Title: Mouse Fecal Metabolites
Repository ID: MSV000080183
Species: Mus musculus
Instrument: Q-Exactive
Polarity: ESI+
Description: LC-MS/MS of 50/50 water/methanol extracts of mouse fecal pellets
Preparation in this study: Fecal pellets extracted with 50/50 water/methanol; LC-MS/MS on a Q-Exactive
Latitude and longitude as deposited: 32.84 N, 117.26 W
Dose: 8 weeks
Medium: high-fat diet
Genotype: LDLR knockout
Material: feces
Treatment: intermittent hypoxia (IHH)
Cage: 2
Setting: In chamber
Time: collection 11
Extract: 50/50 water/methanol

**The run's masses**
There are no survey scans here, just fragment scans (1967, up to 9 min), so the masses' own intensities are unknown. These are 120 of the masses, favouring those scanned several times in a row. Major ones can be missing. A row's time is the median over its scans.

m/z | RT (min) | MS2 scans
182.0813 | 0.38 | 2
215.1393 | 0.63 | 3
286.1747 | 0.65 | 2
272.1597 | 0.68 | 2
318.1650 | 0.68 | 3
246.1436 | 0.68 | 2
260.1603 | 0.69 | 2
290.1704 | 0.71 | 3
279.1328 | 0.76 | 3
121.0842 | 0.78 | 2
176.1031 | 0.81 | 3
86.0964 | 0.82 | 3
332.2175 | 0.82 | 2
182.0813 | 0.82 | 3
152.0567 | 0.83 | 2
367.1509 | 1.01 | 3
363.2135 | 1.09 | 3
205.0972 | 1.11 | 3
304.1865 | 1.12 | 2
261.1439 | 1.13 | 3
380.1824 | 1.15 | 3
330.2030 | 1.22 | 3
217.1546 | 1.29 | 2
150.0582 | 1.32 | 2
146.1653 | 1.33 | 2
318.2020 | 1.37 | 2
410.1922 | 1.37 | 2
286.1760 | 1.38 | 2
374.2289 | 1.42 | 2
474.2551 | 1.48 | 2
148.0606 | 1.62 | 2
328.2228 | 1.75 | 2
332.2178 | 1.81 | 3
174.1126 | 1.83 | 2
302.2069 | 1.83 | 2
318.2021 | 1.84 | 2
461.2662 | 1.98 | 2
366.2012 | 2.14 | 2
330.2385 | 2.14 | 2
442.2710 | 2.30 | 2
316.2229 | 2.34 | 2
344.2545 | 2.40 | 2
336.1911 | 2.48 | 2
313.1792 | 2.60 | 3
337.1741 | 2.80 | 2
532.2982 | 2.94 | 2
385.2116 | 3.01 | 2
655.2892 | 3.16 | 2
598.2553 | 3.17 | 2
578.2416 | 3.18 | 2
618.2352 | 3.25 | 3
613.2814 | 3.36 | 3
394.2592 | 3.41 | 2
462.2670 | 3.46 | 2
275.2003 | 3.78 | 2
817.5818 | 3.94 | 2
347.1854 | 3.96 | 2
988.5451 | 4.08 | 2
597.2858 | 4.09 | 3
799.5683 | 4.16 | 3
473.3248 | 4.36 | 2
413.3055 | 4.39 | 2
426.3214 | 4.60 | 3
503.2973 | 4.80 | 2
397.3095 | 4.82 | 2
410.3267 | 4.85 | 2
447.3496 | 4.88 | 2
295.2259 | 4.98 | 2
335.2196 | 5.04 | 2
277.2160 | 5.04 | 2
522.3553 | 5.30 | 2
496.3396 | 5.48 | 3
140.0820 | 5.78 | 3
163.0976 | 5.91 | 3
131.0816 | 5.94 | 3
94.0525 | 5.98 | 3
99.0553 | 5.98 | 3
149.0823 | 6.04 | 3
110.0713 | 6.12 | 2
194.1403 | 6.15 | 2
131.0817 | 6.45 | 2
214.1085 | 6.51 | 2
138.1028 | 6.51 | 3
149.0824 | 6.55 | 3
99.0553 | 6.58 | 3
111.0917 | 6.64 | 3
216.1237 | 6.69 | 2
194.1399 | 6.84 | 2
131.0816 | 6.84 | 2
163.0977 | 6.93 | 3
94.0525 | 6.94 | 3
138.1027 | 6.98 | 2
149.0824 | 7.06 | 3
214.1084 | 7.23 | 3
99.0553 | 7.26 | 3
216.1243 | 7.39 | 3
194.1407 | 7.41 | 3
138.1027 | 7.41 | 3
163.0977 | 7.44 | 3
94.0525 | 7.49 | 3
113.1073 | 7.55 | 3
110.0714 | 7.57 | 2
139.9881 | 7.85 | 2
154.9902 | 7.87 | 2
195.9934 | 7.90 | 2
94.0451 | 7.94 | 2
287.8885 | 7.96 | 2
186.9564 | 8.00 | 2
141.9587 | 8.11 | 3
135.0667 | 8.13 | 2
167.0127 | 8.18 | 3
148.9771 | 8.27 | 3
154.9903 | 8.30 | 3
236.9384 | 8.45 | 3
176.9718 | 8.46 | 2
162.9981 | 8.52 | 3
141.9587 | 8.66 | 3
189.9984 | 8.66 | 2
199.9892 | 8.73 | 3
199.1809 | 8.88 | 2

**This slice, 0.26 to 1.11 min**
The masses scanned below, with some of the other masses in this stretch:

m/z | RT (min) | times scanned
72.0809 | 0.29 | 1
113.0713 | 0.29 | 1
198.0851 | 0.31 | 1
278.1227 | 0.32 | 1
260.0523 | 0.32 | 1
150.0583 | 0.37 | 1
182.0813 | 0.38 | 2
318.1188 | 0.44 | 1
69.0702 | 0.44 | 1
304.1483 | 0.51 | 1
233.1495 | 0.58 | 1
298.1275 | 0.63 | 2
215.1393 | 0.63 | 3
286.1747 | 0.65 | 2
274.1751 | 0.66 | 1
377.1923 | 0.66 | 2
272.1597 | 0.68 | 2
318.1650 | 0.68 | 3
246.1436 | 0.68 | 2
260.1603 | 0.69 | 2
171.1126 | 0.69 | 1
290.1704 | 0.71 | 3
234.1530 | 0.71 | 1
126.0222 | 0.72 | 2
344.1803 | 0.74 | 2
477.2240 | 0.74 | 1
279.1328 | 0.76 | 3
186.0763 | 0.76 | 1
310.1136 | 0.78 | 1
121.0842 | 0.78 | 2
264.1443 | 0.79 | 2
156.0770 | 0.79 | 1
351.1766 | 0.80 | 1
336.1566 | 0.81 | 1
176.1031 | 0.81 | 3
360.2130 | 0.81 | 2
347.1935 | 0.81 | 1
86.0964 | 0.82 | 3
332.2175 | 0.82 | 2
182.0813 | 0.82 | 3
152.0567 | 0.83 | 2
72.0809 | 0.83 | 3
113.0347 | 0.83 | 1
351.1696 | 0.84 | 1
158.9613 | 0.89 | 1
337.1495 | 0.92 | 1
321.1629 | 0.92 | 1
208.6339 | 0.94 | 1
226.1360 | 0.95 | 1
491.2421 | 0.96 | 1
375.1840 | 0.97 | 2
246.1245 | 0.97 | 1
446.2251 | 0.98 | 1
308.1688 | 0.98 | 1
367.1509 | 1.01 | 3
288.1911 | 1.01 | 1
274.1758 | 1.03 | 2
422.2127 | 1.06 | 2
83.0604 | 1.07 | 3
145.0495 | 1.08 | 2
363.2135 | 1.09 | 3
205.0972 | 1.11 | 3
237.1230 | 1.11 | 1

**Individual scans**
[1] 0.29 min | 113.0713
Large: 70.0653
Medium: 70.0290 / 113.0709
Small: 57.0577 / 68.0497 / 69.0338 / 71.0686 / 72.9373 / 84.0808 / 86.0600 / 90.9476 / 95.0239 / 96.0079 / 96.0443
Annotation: The ion is C5H9N2O+. Possibly formed in the source. (p = 1.00).
Assigned peaks:
  113.0709: C5H9N2O+ precursor
  70.0653: C4H8N+
  70.0290: C3H4NO+
  68.0497: C4H6N+

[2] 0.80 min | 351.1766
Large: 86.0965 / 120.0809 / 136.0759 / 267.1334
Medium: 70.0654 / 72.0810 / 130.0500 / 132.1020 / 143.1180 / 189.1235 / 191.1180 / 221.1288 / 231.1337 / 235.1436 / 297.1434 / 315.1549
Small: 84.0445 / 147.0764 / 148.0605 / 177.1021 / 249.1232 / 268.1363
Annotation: Likely formula C14H26N2O8 ([M+H]+, ion C14H27N2O8+). (p = 0.74).
Assigned peaks:
  315.1549: C14H23N2O6+
  297.1434: C14H21N2O5+
  267.1334: C13H19N2O4+
  249.1232: C13H17N2O3+
  235.1436: C13H19N2O2+
  231.1337: C10H19N2O4+
  221.1288: C12H17N2O2+
  191.1180: C11H15N2O+
  189.1235: C8H17N2O3+
  177.1021: C10H13N2O+
  148.0605: C5H10NO4+
  147.0764: C5H11N2O3+
  143.1180: C7H15N2O+
  136.0759: C8H10NO+
  132.1020: C6H14NO2+
  130.0500: C5H8NO3+
  120.0809: C8H10N+
  86.0965: C5H12N+
  84.0445: C4H6NO+
  72.0810: C4H10N+
  70.0654: C4H8N+

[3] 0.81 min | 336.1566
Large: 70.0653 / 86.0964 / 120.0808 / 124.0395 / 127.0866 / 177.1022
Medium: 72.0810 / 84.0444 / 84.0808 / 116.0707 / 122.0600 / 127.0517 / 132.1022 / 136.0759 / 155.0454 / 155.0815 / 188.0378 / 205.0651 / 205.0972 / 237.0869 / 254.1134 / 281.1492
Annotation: Likely formula C16H21N3O5 ([M+H]+, ion C16H22N3O5+). A better scan would help confirm this. (p = 0.74).
Chance of each structure for C16H21N3O5 [M+H]+:
  Gly-Pro-Tyr, NCC(=O)N1CCCC1C(=O)NC(Cc1ccc(O)cc1)C(=O)O, p=0.25
  none of these, p=0.75
Assigned peaks:
  281.1492: C14H21N2O4+
  254.1134: C11H16N3O4+
  237.0869: C11H13N2O4+
  205.0972: C11H13N2O2+
  205.0651: C15H9O+
  177.1022: C10H13N2O+
  155.0815: C7H11N2O2+
  155.0454: C6H7N2O3+
  136.0759: C8H10NO+
  132.1022: C6H14NO2+
  127.0866: C6H11N2O+
  124.0395: C6H6NO2+
  122.0600: C7H8NO+
  120.0808: C8H10N+
  116.0707: C5H10NO2+
  86.0964: C5H12N+
  84.0808: C5H10N+
  84.0444: C4H6NO+
  72.0810: C4H10N+
  70.0653: C4H8N+

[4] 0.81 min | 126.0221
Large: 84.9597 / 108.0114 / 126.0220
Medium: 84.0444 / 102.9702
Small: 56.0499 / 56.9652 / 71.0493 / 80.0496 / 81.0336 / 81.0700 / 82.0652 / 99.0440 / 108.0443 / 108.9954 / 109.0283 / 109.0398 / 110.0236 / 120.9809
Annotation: The ion is C2H8NO3S+.

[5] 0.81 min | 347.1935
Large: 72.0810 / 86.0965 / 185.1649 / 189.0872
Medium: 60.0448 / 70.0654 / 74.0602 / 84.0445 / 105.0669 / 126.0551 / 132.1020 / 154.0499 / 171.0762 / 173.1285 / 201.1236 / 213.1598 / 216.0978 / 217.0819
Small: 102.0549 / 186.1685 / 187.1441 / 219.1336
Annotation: Tentatively Ser-Gln-Ile, CCC(C)C(NC(=O)C(CCC(N)=O)NC(=O)C(N)CO)C(=O)O or a related isomer (C14H26N4O6, [M+H]+). (p = 0.51).
Chance of each structure for C14H26N4O6 [M+H]+:
  Ser-Gln-Ile, CCC(C)C(NC(=O)C(CCC(N)=O)NC(=O)C(N)CO)C(=O)O, p=0.12
  Gln-Ser-Ile, CCC(C)C(NC(=O)C(CO)NC(=O)C(N)CCC(N)=O)C(=O)O, p=0.05
  Ser-Gln-Leu, CC(C)CC(NC(=O)C(CCC(N)=O)NC(=O)C(N)CO)C(=O)O, p=0.04
  Gln-Ser-Leu, CC(C)CC(NC(=O)C(CO)NC(=O)C(N)CCC(N)=O)C(=O)O, p=0.03
  none of these, p=0.76
Assigned peaks:
  219.1336: C9H19N2O4+
  217.0819: C8H13N2O5+
  216.0978: C8H14N3O4+
  213.1598: C11H21N2O2+
  201.1236: C9H17N2O3+
  189.0872: C7H13N2O4+
  187.1441: C9H19N2O2+
  185.1649: C10H21N2O+
  173.1285: C8H17N2O2+
  171.0762: C7H11N2O3+
  154.0499: C7H8NO3+
  132.1020: C6H14NO2+
  126.0551: C6H8NO2+
  102.0549: C4H8NO2+
  86.0965: C5H12N+
  84.0445: C4H6NO+
  74.0602: C3H8NO+
  72.0810: C4H10N+
  70.0654: C4H8N+
  60.0448: C2H6NO+

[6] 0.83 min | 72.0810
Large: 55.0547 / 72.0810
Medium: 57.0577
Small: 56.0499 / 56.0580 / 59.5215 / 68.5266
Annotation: Best ion formula, uncertain: C4H10N+. Possibly formed in the source. (p = 0.87).
Assigned peaks:
  72.0810: C4H10N+ precursor
  55.0547: C4H7+

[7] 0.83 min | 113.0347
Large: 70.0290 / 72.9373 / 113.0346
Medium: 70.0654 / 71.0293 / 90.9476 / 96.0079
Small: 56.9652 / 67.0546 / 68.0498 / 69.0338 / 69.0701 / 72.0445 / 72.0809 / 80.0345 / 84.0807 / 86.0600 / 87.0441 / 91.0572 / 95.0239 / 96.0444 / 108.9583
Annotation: [M+H]+ of C4H4N2O2, probably Uracil, O=c1cc[nH]c(=O)[nH]1.

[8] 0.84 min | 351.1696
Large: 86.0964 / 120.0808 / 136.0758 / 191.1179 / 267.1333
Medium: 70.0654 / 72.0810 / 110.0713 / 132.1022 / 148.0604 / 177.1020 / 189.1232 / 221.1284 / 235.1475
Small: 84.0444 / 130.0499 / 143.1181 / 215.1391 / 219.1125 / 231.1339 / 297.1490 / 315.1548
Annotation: Fragments with one fitting formula: 143.1181 C7H15N2O+, 132.1022 C6H14NO2+, 130.0499 C5H8NO3+, 120.0808 C8H10N+, 86.0964 C5H12N+, 84.0444 C4H6NO+, 72.0810 C4H10N+, 70.0654 C4H8N+. Ranked ion formulas (unconfirmed): C13H27N4O5S+, score 0.12.

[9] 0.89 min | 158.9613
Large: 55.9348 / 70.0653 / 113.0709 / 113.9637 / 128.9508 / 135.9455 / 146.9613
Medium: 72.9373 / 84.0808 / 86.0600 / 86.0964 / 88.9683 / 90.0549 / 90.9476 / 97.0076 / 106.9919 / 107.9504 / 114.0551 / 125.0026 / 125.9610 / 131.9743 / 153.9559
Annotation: Reads as iron adduct ion (FeC3H5NO3+). (p = 0.97)

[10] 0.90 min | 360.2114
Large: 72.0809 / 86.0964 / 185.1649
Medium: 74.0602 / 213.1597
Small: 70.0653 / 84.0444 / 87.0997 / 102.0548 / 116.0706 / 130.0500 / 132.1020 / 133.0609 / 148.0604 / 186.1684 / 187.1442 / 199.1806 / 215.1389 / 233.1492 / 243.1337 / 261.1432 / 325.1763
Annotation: Tentatively Leu-Val-Glu, CC(C)CC(N)C(=O)NC(C(=O)NC(CCC(=O)O)C(=O)O)C(C)C or a related isomer (C16H29N3O6, [M+H]+). (p = 0.51). Class: Polypeptides.
Chance of each structure for C16H29N3O6 [M+H]+:
  Leu-Val-Glu, CC(C)CC(N)C(=O)NC(C(=O)NC(CCC(=O)O)C(=O)O)C(C)C, p=0.08
  Val-Leu-Glu, CC(C)CC(NC(=O)C(N)C(C)C)C(=O)NC(CCC(=O)O)C(=O)O, p=0.06
  none of these, p=0.86
Assigned peaks:
  325.1763: C16H25N2O5+
  261.1432: C11H21N2O5+
  243.1337: C11H19N2O4+
  233.1492: C10H21N2O4+
  215.1389: C10H19N2O3+
  213.1597: C11H21N2O2+
  199.1806: C11H23N2O+
  187.1442: C9H19N2O2+
  185.1649: C10H21N2O+
  148.0604: C5H10NO4+
  132.1020: C6H14NO2+
  130.0500: C5H8NO3+
  86.0964: C5H12N+
  84.0444: C4H6NO+
  74.0602: C3H8NO+
  72.0809: C4H10N+
  70.0653: C4H8N+

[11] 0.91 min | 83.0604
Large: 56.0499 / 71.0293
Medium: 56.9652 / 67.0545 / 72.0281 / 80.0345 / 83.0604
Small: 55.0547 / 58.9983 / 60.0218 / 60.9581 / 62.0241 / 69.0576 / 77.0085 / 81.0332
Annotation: Best ion formula, uncertain: C4H7N2+. This spectrum alone may not be enough to confirm it. Some main peaks are unassigned, so the spectrum may be mixed.

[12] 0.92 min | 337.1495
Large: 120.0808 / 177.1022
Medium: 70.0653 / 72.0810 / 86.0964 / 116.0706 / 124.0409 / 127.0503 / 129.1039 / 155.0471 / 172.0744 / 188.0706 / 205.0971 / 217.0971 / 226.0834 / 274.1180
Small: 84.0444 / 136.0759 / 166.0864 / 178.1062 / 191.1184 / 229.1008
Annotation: Likely formula C15H20N4O5 ([M+H]+, ion C15H21N4O5+). (p = 0.93).
Chance of each structure for C15H20N4O5 [M+H]+:
  NCC(=O)NC(Cc1ccccc1)C(=O)NCC(=O)NCC(=O)O, p=0.51
  none of these, p=0.49
Assigned peaks:
  274.1180: C14H16N3O3+
  217.0971: C12H13N2O2+
  205.0971: C11H13N2O2+
  191.1184: C11H15N2O+
  188.0706: C11H10NO2+
  177.1022: C10H13N2O+
  172.0744: C9H8N4+•
  166.0864: C9H12NO2+
  155.0471: C9H5N3+•
  136.0759: C8H10NO+
  127.0503: C5H7N2O2+
  120.0808: C8H10N+
  116.0706: C5H10NO2+
  86.0964: C5H12N+
  84.0444: C4H6NO+
  72.0810: C4H10N+
  70.0653: C4H8N+

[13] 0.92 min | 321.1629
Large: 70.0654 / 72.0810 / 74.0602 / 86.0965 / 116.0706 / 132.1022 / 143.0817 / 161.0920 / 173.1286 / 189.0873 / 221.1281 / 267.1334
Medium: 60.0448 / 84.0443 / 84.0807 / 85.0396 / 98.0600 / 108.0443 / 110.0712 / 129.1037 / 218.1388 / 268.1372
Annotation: Likely formula C13H24N2O7 ([M+H]+, ion C13H25N2O7+). (p = 0.88).
Assigned peaks:
  267.1334: C13H19N2O4+
  221.1281: C12H17N2O2+
  218.1388: C10H20NO4+
  189.0873: C7H13N2O4+
  173.1286: C8H17N2O2+
  161.0920: C6H13N2O3+
  143.0817: C6H11N2O2+
  132.1022: C6H14NO2+
  116.0706: C5H10NO2+
  108.0443: C6H6NO+
  98.0600: C5H8NO+
  86.0965: C5H12N+
  85.0396: C3H5N2O+
  84.0807: C5H10N+
  84.0443: C4H6NO+
  74.0602: C3H8NO+
  72.0810: C4H10N+
  70.0654: C4H8N+
  60.0448: C2H6NO+

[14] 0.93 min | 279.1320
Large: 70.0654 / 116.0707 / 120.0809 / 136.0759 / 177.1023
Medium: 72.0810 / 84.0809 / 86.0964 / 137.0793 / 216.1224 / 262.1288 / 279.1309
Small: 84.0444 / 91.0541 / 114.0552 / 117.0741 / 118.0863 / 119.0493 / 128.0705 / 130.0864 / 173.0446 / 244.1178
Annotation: Likely formula C14H18N2O4 ([M+H]+, ion C14H19N2O4+). A better scan would help confirm this. (p = 0.87).
Chance of each structure for C14H18N2O4 [M+H]+:
  tyrosyl-proline, NC(Cc1ccc(O)cc1)C(=O)N1CCCC1C(=O)O, p=0.27
  prolyltyrosine, O=C(O)C(Cc1ccc(O)cc1)NC(=O)C1CCCN1, p=0.03
  none of these, p=0.70
Assigned peaks:
  279.1309: C14H19N2O4+ precursor
  177.1023: C10H13N2O+
  136.0759: C8H10NO+
  130.0864: C6H12NO2+
  128.0705: C6H10NO2+
  120.0809: C8H10N+
  119.0493: C8H7O+
  118.0863: C5H12NO2+
  116.0707: C5H10NO2+
  114.0552: C5H8NO2+
  91.0541: C7H7+
  86.0964: C5H12N+
  84.0809: C5H10N+
  84.0444: C4H6NO+
  72.0810: C4H10N+
  70.0654: C4H8N+

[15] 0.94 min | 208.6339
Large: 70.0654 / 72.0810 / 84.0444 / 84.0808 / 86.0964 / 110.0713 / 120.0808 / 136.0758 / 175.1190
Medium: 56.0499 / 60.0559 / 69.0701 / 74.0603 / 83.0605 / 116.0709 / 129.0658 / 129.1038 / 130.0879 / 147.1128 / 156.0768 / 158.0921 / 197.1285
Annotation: Unassigned.

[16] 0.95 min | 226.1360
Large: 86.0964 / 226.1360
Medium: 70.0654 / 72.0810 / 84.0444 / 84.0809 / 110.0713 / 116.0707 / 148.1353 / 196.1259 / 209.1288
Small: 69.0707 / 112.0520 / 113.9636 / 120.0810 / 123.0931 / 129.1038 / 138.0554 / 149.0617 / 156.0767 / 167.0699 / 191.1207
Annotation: Precursor loses CH2O to 196.1259. Fragments with one fitting formula: 120.0810 C8H10N+, 86.0964 C5H12N+, 84.0809 C5H10N+, 72.0810 C4H10N+, 70.0654 C4H8N+, 69.0707 C5H9+.

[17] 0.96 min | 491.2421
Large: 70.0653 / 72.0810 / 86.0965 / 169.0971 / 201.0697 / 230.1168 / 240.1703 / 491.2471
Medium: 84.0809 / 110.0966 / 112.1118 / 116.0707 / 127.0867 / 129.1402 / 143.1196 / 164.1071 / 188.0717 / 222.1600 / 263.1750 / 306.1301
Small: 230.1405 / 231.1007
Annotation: Fragments with one fitting formula: 116.0707 C5H10NO2+, 112.1118 C7H14N+, 110.0966 C7H12N+, 86.0965 C5H12N+, 84.0809 C5H10N+, 72.0810 C4H10N+, 70.0653 C4H8N+.

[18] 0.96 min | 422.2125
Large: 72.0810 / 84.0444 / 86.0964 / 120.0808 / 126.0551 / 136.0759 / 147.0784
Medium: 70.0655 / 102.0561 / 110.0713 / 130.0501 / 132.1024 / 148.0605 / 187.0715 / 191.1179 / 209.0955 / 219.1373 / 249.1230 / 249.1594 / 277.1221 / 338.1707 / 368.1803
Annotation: Precursor loses 3 H2O to 368.1803. Fragments with one fitting formula: 136.0759 C8H10NO+, 132.1024 C6H14NO2+, 130.0501 C5H8NO3+, 120.0808 C8H10N+, 86.0964 C5H12N+, 84.0444 C4H6NO+, 72.0810 C4H10N+, 70.0655 C4H8N+.

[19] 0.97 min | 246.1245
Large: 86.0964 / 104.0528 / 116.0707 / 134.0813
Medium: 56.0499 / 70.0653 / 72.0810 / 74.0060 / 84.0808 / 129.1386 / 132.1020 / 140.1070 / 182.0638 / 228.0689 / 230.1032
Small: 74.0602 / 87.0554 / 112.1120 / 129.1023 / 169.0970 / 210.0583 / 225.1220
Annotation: Best ion formula, uncertain: C13H16N3O2+. This ion alone may not settle the call. (p = 0.58).
Assigned peaks:
  169.0970: C8H13N2O2+
  116.0707: C5H10NO2+
  87.0554: C3H7N2O+
  86.0964: C5H12N+
  84.0808: C5H10N+
  74.0602: C3H8NO+
  72.0810: C4H10N+
  70.0653: C4H8N+
  56.0499: C3H6N+

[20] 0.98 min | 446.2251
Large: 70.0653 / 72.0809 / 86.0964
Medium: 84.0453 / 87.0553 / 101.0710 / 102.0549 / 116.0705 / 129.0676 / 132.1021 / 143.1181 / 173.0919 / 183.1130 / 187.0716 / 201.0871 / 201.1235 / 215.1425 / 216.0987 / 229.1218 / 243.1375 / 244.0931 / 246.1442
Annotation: Likely formula C18H31N5O8 ([M+H]+, ion C18H32N5O8+). A better scan would help confirm this. (p = 0.84).
Chance of each structure for C18H31N5O8 [M+H]+:
  CC(C)C(NC(=O)C(NC(=O)C(CC(N)=O)NC(=O)C(N)CC(=O)O)C(C)C)C(=O)O (in silico), p=0.15
  none of these, p=0.85
Assigned peaks:
  246.1442: C10H20N3O4+
  244.0931: C9H14N3O5+
  229.1218: C15H17O2+
  216.0987: C8H14N3O4+
  215.1425: C15H19O+
  201.1235: C9H17N2O3+
  201.0871: C8H13N2O4+
  187.0716: C7H11N2O4+
  183.1130: C9H15N2O2+
  173.0919: C7H13N2O3+
  143.1181: C7H15N2O+
  132.1021: C6H14NO2+
  116.0705: C5H10NO2+
  102.0549: C4H8NO2+
  101.0710: C4H9N2O+
  87.0553: C3H7N2O+
  86.0964: C5H12N+
  84.0453: C4H6NO+
  72.0809: C4H10N+
  70.0653: C4H8N+

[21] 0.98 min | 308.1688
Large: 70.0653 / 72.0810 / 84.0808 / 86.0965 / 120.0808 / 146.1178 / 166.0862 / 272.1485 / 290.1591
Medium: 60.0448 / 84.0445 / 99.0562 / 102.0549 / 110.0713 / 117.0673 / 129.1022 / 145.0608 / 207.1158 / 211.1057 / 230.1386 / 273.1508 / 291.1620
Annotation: Best ion formula, uncertain: C13H26NO7+. (p = 0.52).
Assigned peaks:
  290.1591: C13H24NO6+
  272.1485: C13H22NO5+
  230.1386: C11H20NO4+
  166.0862: C9H12NO2+
  146.1178: C7H16NO2+
  120.0808: C8H10N+
  102.0549: C4H8NO2+
  86.0965: C5H12N+
  84.0808: C5H10N+
  84.0445: C4H6NO+
  72.0810: C4H10N+
  70.0653: C4H8N+
  60.0448: C2H6NO+

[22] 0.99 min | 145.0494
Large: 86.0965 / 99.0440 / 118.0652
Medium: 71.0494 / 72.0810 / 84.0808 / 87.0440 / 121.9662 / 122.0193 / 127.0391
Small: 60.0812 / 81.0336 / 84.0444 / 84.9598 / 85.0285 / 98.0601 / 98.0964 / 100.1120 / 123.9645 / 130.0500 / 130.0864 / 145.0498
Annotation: Precursor loses H2O to 127.0391, CH2O2 to 99.0440, C2H2O3 to 71.0494. Fragments with one fitting formula: 87.0440 C4H7O2+, 85.0285 C4H5O2+, 84.0444 C4H6NO+, 71.0494 C4H7O+.

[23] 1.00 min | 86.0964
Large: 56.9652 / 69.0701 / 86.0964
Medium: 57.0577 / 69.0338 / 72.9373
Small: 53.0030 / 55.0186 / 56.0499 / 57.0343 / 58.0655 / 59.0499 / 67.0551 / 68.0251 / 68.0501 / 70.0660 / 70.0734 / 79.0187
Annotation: Likely formula C5H11N ([M+H]+, ion C5H12N+). (p = 0.75).
Chance of each structure for C5H11N [M+H]+:
  Piperidine, C1CCNCC1, p=0.16
  pentan-2-imine, CCCC(C)=N, p=0.07
  none of these, p=0.77
Assigned peaks:
  86.0964: C5H12N+ precursor
  70.0660: C4H8N+
  69.0701: C5H9+
  58.0655: C3H8N+
  56.0499: C3H6N+

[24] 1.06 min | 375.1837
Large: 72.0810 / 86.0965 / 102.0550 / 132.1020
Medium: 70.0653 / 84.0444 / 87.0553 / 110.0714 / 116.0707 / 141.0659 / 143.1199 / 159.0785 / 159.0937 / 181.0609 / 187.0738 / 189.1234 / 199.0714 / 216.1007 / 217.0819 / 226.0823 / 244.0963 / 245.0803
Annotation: Fragments with one fitting formula: 141.0659 C6H9N2O2+, 116.0707 C5H10NO2+, 102.0550 C4H8NO2+, 87.0553 C3H7N2O+, 86.0965 C5H12N+, 84.0444 C4H6NO+, 72.0810 C4H10N+, 70.0653 C4H8N+.

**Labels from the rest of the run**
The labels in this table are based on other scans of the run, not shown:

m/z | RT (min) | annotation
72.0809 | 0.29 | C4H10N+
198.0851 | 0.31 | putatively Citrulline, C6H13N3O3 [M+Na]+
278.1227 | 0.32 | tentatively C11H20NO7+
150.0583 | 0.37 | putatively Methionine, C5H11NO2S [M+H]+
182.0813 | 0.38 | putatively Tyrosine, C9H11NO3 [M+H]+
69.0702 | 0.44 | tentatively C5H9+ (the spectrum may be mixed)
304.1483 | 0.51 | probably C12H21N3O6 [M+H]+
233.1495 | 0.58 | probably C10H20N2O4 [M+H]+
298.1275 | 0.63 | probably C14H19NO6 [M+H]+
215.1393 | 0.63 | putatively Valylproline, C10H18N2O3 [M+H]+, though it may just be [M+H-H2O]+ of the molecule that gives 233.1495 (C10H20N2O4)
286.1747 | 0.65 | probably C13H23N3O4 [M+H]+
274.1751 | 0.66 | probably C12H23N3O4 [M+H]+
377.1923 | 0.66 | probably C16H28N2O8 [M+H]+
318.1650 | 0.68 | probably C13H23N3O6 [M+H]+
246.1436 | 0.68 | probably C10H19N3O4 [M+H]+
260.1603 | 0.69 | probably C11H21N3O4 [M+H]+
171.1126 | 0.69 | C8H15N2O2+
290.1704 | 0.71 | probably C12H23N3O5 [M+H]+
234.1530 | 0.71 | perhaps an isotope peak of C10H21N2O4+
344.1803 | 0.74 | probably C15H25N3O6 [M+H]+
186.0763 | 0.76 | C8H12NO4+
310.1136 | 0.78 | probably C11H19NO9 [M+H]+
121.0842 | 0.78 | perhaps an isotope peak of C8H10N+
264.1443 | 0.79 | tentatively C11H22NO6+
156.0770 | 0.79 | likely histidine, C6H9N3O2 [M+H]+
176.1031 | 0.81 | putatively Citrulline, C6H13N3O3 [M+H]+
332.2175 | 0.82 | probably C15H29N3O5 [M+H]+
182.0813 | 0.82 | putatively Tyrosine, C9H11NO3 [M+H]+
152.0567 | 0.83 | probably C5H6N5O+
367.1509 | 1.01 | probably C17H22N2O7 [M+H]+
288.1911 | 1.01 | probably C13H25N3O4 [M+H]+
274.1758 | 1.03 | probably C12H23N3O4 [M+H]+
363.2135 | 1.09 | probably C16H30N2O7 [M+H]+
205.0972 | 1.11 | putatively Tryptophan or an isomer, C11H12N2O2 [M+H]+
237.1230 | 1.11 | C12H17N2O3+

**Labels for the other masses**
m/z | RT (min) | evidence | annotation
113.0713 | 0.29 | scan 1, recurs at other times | C5H9N2O+ (perhaps background, or a peak's tail)
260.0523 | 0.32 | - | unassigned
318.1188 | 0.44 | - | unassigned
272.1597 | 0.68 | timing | probably [M+H-H2O]+ of the molecule that gives 290.1704 (C12H23N3O5)
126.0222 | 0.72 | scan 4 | probably C2H8NO3S+
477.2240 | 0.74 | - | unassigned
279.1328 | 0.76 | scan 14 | probably C14H18N2O4 [M+H]+
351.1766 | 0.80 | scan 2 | probably C14H26N2O8 [M+H]+
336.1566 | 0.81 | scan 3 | probably C16H21N3O5 [M+H]+
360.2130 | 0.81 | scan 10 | tentatively Leu-Val-Glu or an isomer, C16H29N3O6 [M+H]+
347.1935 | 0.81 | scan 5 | tentatively Ser-Gln-Ile or an isomer, C14H26N4O6 [M+H]+
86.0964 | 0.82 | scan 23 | probably C5H11N [M+H]+
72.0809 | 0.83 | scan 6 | tentatively C4H10N+
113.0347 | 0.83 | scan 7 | likely Uracil, C4H4N2O2 [M+H]+
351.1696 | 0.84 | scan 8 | unassigned
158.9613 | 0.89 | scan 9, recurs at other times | probably an iron adduct ion (perhaps background, or a peak's tail)
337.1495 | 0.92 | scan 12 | probably C15H20N4O5 [M+H]+
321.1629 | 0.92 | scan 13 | probably C13H24N2O7 [M+H]+
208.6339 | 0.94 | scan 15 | unassigned
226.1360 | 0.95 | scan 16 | unassigned
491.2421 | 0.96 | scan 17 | unassigned
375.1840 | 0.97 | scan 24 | unassigned
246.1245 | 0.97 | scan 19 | tentatively C13H16N3O2+
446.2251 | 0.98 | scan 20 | probably C18H31N5O8 [M+H]+
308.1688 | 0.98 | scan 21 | tentatively C13H26NO7+
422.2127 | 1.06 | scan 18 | unassigned
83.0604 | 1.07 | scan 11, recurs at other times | tentatively C4H7N2+ (the spectrum may be mixed) (perhaps background, or a peak's tail)
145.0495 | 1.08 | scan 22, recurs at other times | unassigned (perhaps background, or a peak's tail)

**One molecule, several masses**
- At 0.71 min, 2 masses probably come from one molecule, C12H23N3O5: 290.1704 [M+H]+ and 272.1597 [M+H-H2O]+.